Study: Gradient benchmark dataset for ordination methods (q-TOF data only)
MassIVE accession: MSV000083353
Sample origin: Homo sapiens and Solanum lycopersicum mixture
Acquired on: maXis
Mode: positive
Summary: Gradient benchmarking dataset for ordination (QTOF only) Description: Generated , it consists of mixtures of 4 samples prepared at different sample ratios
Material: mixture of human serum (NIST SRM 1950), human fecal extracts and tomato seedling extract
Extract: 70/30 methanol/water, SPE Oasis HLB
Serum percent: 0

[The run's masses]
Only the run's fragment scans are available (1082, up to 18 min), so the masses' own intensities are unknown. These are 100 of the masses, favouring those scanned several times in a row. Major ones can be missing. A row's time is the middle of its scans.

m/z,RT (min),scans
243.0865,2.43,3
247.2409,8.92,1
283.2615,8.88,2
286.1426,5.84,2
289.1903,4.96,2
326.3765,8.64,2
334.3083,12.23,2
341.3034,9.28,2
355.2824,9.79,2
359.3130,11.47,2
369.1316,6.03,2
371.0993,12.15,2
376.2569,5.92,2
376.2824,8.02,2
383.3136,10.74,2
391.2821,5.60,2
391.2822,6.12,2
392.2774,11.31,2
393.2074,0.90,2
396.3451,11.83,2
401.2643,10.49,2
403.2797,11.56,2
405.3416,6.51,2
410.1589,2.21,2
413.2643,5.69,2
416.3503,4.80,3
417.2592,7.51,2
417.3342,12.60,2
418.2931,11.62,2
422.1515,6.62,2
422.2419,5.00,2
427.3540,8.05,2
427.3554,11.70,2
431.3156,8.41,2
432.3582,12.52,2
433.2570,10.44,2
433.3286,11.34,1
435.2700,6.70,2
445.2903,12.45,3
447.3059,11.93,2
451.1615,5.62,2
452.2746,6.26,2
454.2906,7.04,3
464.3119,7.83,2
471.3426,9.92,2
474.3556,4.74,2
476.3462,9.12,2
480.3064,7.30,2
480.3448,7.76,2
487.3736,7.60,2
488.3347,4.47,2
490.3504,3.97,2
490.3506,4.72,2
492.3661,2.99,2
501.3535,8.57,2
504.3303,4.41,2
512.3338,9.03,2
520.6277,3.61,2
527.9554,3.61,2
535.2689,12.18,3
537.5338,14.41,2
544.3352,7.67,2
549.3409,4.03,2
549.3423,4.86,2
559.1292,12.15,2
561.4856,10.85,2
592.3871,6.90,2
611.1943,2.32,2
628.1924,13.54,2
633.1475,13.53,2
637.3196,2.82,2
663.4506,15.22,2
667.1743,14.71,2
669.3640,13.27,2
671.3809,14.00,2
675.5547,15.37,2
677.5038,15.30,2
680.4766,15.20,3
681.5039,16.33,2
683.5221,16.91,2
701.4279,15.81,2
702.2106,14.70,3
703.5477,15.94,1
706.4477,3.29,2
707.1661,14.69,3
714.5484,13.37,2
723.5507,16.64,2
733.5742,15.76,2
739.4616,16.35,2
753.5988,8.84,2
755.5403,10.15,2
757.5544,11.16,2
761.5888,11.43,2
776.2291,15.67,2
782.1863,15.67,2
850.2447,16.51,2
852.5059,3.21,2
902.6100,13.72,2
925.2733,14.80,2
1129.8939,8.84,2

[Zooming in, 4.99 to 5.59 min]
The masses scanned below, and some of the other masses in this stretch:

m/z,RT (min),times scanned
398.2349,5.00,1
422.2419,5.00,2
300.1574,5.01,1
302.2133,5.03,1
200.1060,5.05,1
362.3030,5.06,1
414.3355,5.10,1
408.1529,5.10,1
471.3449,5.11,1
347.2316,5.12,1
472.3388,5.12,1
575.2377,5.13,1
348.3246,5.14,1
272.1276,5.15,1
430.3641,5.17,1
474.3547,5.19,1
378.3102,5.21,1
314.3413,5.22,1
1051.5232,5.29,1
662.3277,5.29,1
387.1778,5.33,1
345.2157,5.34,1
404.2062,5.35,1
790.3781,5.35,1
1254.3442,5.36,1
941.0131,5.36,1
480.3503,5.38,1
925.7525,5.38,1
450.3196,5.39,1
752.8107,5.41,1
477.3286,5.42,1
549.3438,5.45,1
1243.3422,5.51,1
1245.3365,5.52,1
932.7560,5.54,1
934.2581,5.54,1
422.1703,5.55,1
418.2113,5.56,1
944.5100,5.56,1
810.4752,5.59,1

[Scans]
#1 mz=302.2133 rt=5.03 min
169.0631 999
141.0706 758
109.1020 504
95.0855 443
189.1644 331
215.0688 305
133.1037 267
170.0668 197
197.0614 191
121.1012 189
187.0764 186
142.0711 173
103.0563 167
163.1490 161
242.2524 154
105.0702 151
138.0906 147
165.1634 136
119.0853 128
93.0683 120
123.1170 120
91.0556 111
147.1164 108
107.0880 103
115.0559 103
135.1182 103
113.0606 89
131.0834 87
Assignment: Small ions: 165.1634 C12H21+, 123.1170 C9H15+, 121.1012 C9H13+, 105.0702 C8H9+, 95.0855 C7H11+. No formula scored well. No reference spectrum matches.

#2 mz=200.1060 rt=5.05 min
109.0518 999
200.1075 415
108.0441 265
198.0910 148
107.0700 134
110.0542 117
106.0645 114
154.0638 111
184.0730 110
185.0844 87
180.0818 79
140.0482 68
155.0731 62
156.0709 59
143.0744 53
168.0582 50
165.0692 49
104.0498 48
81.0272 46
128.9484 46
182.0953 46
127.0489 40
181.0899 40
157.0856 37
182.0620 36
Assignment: C13H14NO+; most likely C13H13NO as [M+H]+. No structure assigned. Confidence 0.93. Class: Benzene and substituted derivatives. This scan alone may not settle the call.
Annotated peaks:
- 104.0498 C7H6N+ (loss of C6H8O)
- 106.0645 C7H8N+ (loss of C6H6O)
- 108.0441 C6H6NO+ (loss of C7H8)
- 109.0518 C6H7NO+•
- 165.0692 C13H9+ (loss of H2O + NH3)
- 182.0953 C13H12N+ (loss of H2O)
- 200.1075 C13H14NO+ precursor
Ranked candidates for C13H13NO [M+H]+:
- 0.19 4-(2-methylanilino)phenol, Cc1ccccc1Nc1ccc(O)cc1
- 0.81 none of these

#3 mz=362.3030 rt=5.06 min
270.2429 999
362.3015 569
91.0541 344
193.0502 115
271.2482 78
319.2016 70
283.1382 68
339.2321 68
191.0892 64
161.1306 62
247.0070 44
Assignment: Small ions: 91.0541 C7H7+. Possible markers: 91.0541 (benzyl or tropylium). Formula candidates: C23H40NO2+ 0.40. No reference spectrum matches.

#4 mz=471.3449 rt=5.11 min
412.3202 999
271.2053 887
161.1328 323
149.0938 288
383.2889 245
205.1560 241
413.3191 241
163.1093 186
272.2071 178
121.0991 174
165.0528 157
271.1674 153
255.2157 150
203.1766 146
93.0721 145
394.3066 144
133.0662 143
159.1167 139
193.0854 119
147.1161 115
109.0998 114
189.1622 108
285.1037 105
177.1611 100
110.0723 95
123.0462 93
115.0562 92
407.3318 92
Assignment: The ion is C30H47O4+. Much of the strong signal is not assigned to this ion.

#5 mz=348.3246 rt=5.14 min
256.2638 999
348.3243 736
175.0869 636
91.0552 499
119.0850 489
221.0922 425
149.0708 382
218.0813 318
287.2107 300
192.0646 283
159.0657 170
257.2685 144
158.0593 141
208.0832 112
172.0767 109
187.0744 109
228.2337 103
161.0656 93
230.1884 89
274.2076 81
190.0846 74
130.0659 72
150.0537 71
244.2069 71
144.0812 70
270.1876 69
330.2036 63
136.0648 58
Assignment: Best ion formula, uncertain: C23H42NO+.

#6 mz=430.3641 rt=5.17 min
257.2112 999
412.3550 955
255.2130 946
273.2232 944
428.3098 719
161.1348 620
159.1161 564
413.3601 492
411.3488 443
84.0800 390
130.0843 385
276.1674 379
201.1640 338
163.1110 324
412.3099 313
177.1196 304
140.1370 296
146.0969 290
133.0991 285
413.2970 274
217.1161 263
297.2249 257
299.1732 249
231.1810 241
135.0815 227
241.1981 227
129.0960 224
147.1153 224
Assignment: Losses from the precursor: H2O to 412.3550. Small ions: 159.1161 C12H15+, 146.0969 C10H12N+, 84.0800 C5H10N+. Possible markers: 84.0800 (lysine or pipecolate immonium). No formula scored well. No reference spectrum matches.

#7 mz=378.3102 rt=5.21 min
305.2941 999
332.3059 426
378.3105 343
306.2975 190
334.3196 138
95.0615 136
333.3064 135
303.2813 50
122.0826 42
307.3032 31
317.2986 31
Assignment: Losses from the precursor: CH2O2 to 332.3059. Formula candidates: C22H40N3O2+ 0.87. Top candidate: [M+H]+ of C22H39N3O2. If C22H40N3O2+: assigned product ions: 334.3196 C21H40N3+, 332.3059 C21H38N3+, 305.2941 C20H37N2+. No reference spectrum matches.

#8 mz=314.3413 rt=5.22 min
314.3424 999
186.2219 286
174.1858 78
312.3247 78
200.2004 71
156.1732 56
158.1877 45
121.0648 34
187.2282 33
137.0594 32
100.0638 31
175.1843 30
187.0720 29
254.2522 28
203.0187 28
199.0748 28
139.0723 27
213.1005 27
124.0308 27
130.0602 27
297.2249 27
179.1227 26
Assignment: Best ion formula, uncertain: C20H44NO+. This scan alone may not settle the call. Confidence 0.81.
Annotated peaks:
- 174.1858 C10H24NO+ (loss of C10H20)
- 186.2219 C12H28N+ (loss of C8H16O)
- 200.2004 C12H26NO+ (loss of C8H18)
- 314.3424 C20H44NO+ precursor

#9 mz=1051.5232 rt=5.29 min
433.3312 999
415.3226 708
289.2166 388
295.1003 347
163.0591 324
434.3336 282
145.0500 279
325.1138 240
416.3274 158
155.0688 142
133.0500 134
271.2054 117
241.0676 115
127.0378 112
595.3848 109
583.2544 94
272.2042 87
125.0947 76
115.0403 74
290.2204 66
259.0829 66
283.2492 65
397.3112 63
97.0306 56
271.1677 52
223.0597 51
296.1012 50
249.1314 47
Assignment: Tentatively Gitonin, CC1CCC2(OC1)OC1CC3C4CCC5CC(OC6OC(CO)C(OC7OC(CO)C(O)C(OC8OCC(O)C(O)C8O)C7OC7OC(CO)C(O)C(O)C7O)C(O)C6O)C(O)CC5(C)C4CCC3(C)C1C2C or a related isomer (C50H82O23, [M+H]+). Confidence 0.52. Class: Steroids and steroid derivatives.
Annotated peaks:
- 127.0378 C6H7O3+
- 133.0500 C5H9O4+
- 145.0500 C6H9O4+
- 163.0591 C6H11O5+
- 223.0597 C11H11O5+
- 271.1677 C18H23O2+
- 271.2054 C19H27O+
- 289.2166 C19H29O2+
- 325.1138 C12H21O10+
- 397.3112 C27H41O2+
- 433.3312 C27H45O4+
- 595.3848 C33H55O9+
Ranked candidates for C50H82O23 [M+H]+:
- 0.12 Gitonin, CC1CCC2(OC1)OC1CC3C4CCC5CC(OC6OC(CO)C(OC7OC(CO)C(O)C(OC8OCC(O)C(O)C8O)C7OC7OC(CO)C(O)C(O)C7O)C(O)C6O)C(O)CC5(C)C4CCC3(C)C1C2C
- 0.88 none of these

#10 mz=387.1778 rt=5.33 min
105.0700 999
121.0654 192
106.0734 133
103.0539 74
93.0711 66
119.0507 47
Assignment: Tentatively Cc1ccc(C2OC3COC(c4ccc(C)cc4)OC3C(C(O)CO)O2)cc1 or a related isomer (C22H26O6, [M+H]+). Confidence 0.52.
Annotated peaks:
- 103.0539 C8H7+
- 105.0700 C8H9+
- 121.0654 C8H9O+
Ranked candidates for C22H26O6 [M+H]+:
- 0.33 Cc1ccc(C2OC3COC(c4ccc(C)cc4)OC3C(C(O)CO)O2)cc1
- 0.05 Cc1ccc(C2OCC(C3OC(c4ccc(C)cc4)OC3C(O)CO)O2)cc1
- 0.04 Cc1ccc(C2OCC(C(O)C(O)C3COC(c4ccc(C)cc4)O3)O2)cc1
- 0.58 none of these

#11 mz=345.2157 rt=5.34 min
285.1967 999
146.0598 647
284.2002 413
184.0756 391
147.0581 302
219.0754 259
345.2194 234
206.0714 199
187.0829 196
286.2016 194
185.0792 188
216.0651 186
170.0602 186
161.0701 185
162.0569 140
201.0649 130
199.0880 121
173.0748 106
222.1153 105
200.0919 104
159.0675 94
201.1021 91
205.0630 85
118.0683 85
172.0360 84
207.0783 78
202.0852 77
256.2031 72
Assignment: Losses from the precursor: C2H4O2 to 285.1967. Formula candidates: C20H29N2O3+ 0.28. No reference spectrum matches.

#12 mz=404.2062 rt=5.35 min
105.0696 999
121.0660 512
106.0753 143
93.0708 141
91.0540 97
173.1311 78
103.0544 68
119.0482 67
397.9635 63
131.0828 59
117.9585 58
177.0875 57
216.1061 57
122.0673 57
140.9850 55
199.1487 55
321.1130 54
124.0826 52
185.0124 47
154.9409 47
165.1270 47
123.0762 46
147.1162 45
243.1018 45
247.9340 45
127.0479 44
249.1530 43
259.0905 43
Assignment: Small ions: 105.0696 C8H9+, 103.0544 C8H7+, 91.0540 C7H7+. No formula scored well. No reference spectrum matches.

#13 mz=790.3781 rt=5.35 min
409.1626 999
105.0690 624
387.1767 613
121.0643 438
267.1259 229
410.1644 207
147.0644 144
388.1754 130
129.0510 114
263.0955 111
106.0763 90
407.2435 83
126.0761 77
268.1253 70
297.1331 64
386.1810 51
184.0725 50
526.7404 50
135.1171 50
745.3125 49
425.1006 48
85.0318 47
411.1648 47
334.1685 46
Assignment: C44H56NO12+; most likely C22H26O6 as [2M+NH4]+. No structure assigned. This ion alone may not settle the call. Confidence 0.77.
Annotated peaks:
- 105.0690 C8H9+
- 121.0643 C8H9O+
- 135.1171 C10H15+
- 147.0644 C6H11O4+
- 267.1259 C17H17NO2+•
- 297.1331 C15H21O6+
- 386.1810 C18H28NO8+
- 388.1754 C21H26NO6+
- 407.2435 C23H35O6+
- 409.1626 C24H25O6+
- 425.1006 C26H17O6+

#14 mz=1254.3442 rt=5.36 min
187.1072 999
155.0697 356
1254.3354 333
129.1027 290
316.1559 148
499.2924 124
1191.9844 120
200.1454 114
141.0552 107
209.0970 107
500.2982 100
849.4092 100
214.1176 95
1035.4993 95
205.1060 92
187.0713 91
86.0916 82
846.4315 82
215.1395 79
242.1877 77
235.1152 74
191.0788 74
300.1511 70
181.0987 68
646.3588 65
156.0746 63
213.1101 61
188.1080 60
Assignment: Small ions: 141.0552 C7H9O3+, 129.1027 C6H13N2O+. No formula scored well. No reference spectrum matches.

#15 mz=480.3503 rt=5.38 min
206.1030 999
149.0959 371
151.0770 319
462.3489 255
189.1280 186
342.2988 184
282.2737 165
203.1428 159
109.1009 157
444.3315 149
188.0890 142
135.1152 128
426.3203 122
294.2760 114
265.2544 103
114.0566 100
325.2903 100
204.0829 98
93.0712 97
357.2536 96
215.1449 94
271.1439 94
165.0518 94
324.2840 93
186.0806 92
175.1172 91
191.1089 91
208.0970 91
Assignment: Best ion formula, uncertain: C24H50NO8+. Confidence 0.52.
Annotated peaks:
- 109.1009 C8H13+
- 149.0959 C10H13O+
- 189.1280 C13H17O+
- 203.1428 C14H19O+
- 206.1030 C8H16NO5+
- 208.0970 C11H14NO3+
- 342.2988 C20H40NO3+ (loss of C4H10O5)
- 426.3203 C24H44NO5+ (loss of 3 H2O)
- 444.3315 C24H46NO6+ (loss of 2 H2O)
Ranked candidates for C24H49NO8 [M+H]+:
- 0.15 CCCCCCCCCCCCCCC(O)C(O)C(N)C(O)C1OC(CO)C(O)C(O)C1O
- 0.85 none of these

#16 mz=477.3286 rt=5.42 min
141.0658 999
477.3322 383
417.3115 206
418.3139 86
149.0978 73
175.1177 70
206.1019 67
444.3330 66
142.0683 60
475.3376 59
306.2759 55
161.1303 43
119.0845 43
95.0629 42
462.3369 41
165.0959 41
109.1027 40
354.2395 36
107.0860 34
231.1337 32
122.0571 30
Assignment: Best ion formula, uncertain: C27H45N2O5+. This scan alone may not settle the call. Confidence 0.78.
Annotated peaks:
- 119.0845 C9H11+
- 141.0658 C6H9N2O2+
- 206.1019 C8H16NO5+
- 417.3115 C25H41N2O3+ (loss of C2H4O2)
- 477.3322 C27H45N2O5+ precursor

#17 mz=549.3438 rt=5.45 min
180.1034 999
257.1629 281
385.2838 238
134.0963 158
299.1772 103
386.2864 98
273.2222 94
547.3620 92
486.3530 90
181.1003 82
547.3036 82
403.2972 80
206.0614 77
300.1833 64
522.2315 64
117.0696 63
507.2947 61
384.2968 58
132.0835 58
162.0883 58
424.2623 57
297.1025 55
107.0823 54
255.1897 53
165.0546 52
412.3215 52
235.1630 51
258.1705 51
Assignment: Small ions: 134.0963 C9H12N+, 117.0696 C9H9+. No formula scored well. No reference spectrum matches.

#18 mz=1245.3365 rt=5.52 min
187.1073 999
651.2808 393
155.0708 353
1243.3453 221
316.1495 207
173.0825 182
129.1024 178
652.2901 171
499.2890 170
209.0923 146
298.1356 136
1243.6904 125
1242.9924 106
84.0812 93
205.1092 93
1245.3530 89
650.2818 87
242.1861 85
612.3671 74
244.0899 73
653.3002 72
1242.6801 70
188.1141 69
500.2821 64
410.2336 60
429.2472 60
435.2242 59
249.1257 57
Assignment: Small ions: 155.0708 C8H11O3+, 129.1024 C6H13N2O+, 84.0812 C5H10N+. No formula scored well. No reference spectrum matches.

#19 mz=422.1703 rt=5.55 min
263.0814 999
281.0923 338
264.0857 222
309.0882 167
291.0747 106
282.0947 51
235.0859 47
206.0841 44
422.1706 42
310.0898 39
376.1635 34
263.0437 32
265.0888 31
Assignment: C23H24N3O5+; most likely C23H23N3O5 as [M+H]+. No structure assigned. Confidence 0.89.
Annotated peaks:
- 235.0859 C15H11N2O+ (loss of C8H13NO4)
- 263.0814 C16H11N2O2+ (loss of C7H13NO3)
- 281.0923 C16H13N2O3+ (loss of C7H11NO2)
- 291.0747 C17H11N2O3+ (loss of C6H13NO2)
- 309.0882 C17H13N2O4+ (loss of C6H11NO)
- 422.1706 C23H24N3O5+ precursor
Ranked candidates for C23H23N3O5 [M+H]+:
- 0.11 CC(C)CC(NC(=O)c1cc2c([nH]c3ccccc32)c(-c2ccc(CO)o2)n1)C(=O)O (in silico)
- 0.08 CCC(C)C(NC(=O)c1cc2c([nH]c3ccccc32)c(-c2ccc(CO)o2)n1)C(=O)O (in silico)
- 0.81 none of these

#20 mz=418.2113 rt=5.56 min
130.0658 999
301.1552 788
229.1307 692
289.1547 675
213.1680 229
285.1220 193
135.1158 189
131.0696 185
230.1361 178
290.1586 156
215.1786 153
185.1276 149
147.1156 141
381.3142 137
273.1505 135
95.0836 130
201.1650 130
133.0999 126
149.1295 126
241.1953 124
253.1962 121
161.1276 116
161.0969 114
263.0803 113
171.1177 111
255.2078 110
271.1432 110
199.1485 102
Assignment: C25H28N3O3+; most likely C25H27N3O3 as [M+H]+. No structure assigned. Confidence 0.88.
Annotated peaks:
- 130.0658 C9H8N+
- 135.1158 C10H15+
- 161.1276 C7H17N2O2+
- 185.1276 C9H17N2O2+
- 199.1485 C15H19+
- 215.1786 C16H23+
- 263.0803 C16H11N2O2+ (loss of C9H17NO)
- 271.1432 C16H19N2O2+ (loss of C9H9NO)
- 273.1505 C20H19N+•
- 285.1220 C16H17N2O3+ (loss of C9H11N)
- 289.1547 C16H21N2O3+ (loss of C9H7N)
- 301.1552 C17H21N2O3+ (loss of C8H7N)

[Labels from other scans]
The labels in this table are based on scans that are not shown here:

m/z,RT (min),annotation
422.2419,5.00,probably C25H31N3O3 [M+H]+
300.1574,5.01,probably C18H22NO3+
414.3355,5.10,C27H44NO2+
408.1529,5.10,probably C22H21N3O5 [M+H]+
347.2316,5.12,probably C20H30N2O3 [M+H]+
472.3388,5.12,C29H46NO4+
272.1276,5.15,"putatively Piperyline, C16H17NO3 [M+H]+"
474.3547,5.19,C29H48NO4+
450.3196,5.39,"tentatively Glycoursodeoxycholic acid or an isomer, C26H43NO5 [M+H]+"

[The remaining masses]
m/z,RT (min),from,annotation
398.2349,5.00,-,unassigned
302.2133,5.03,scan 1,unassigned
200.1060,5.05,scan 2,probably C13H13NO [M+H]+
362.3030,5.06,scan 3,unassigned
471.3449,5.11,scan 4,probably C30H47O4+ (the spectrum may be mixed)
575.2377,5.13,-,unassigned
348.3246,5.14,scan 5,tentatively C23H42NO+
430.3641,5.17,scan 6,unassigned
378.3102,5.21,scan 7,unassigned
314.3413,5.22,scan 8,tentatively C20H44NO+
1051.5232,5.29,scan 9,"tentatively Gitonin or an isomer, C50H82O23 [M+H]+"
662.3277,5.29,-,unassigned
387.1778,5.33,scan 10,"tentatively Cc1ccc(C2OC3COC(c4ccc(C)cc4)OC3C(C(O)CO)O2)cc1 or an isomer, C22H26O6 [M+H]+"
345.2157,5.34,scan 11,unassigned
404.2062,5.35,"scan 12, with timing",probably [M+NH4]+ of the molecule that gives 790.3781 (C22H26O6)
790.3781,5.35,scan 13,probably C22H26O6 [2M+NH4]+
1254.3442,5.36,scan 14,unassigned
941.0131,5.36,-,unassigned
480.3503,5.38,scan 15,tentatively C24H50NO8+
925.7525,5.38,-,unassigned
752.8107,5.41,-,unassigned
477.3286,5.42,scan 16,tentatively C27H45N2O5+
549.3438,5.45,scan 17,unassigned
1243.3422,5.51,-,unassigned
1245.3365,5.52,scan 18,unassigned
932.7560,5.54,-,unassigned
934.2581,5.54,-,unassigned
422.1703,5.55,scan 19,probably C23H23N3O5 [M+H]+
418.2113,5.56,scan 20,probably C25H27N3O3 [M+H]+
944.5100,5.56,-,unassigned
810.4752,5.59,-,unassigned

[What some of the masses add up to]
- At 5.35 min, 2 masses probably come from one molecule, C22H26O6: 790.3781 [2M+NH4]+ and 404.2062 [M+NH4]+.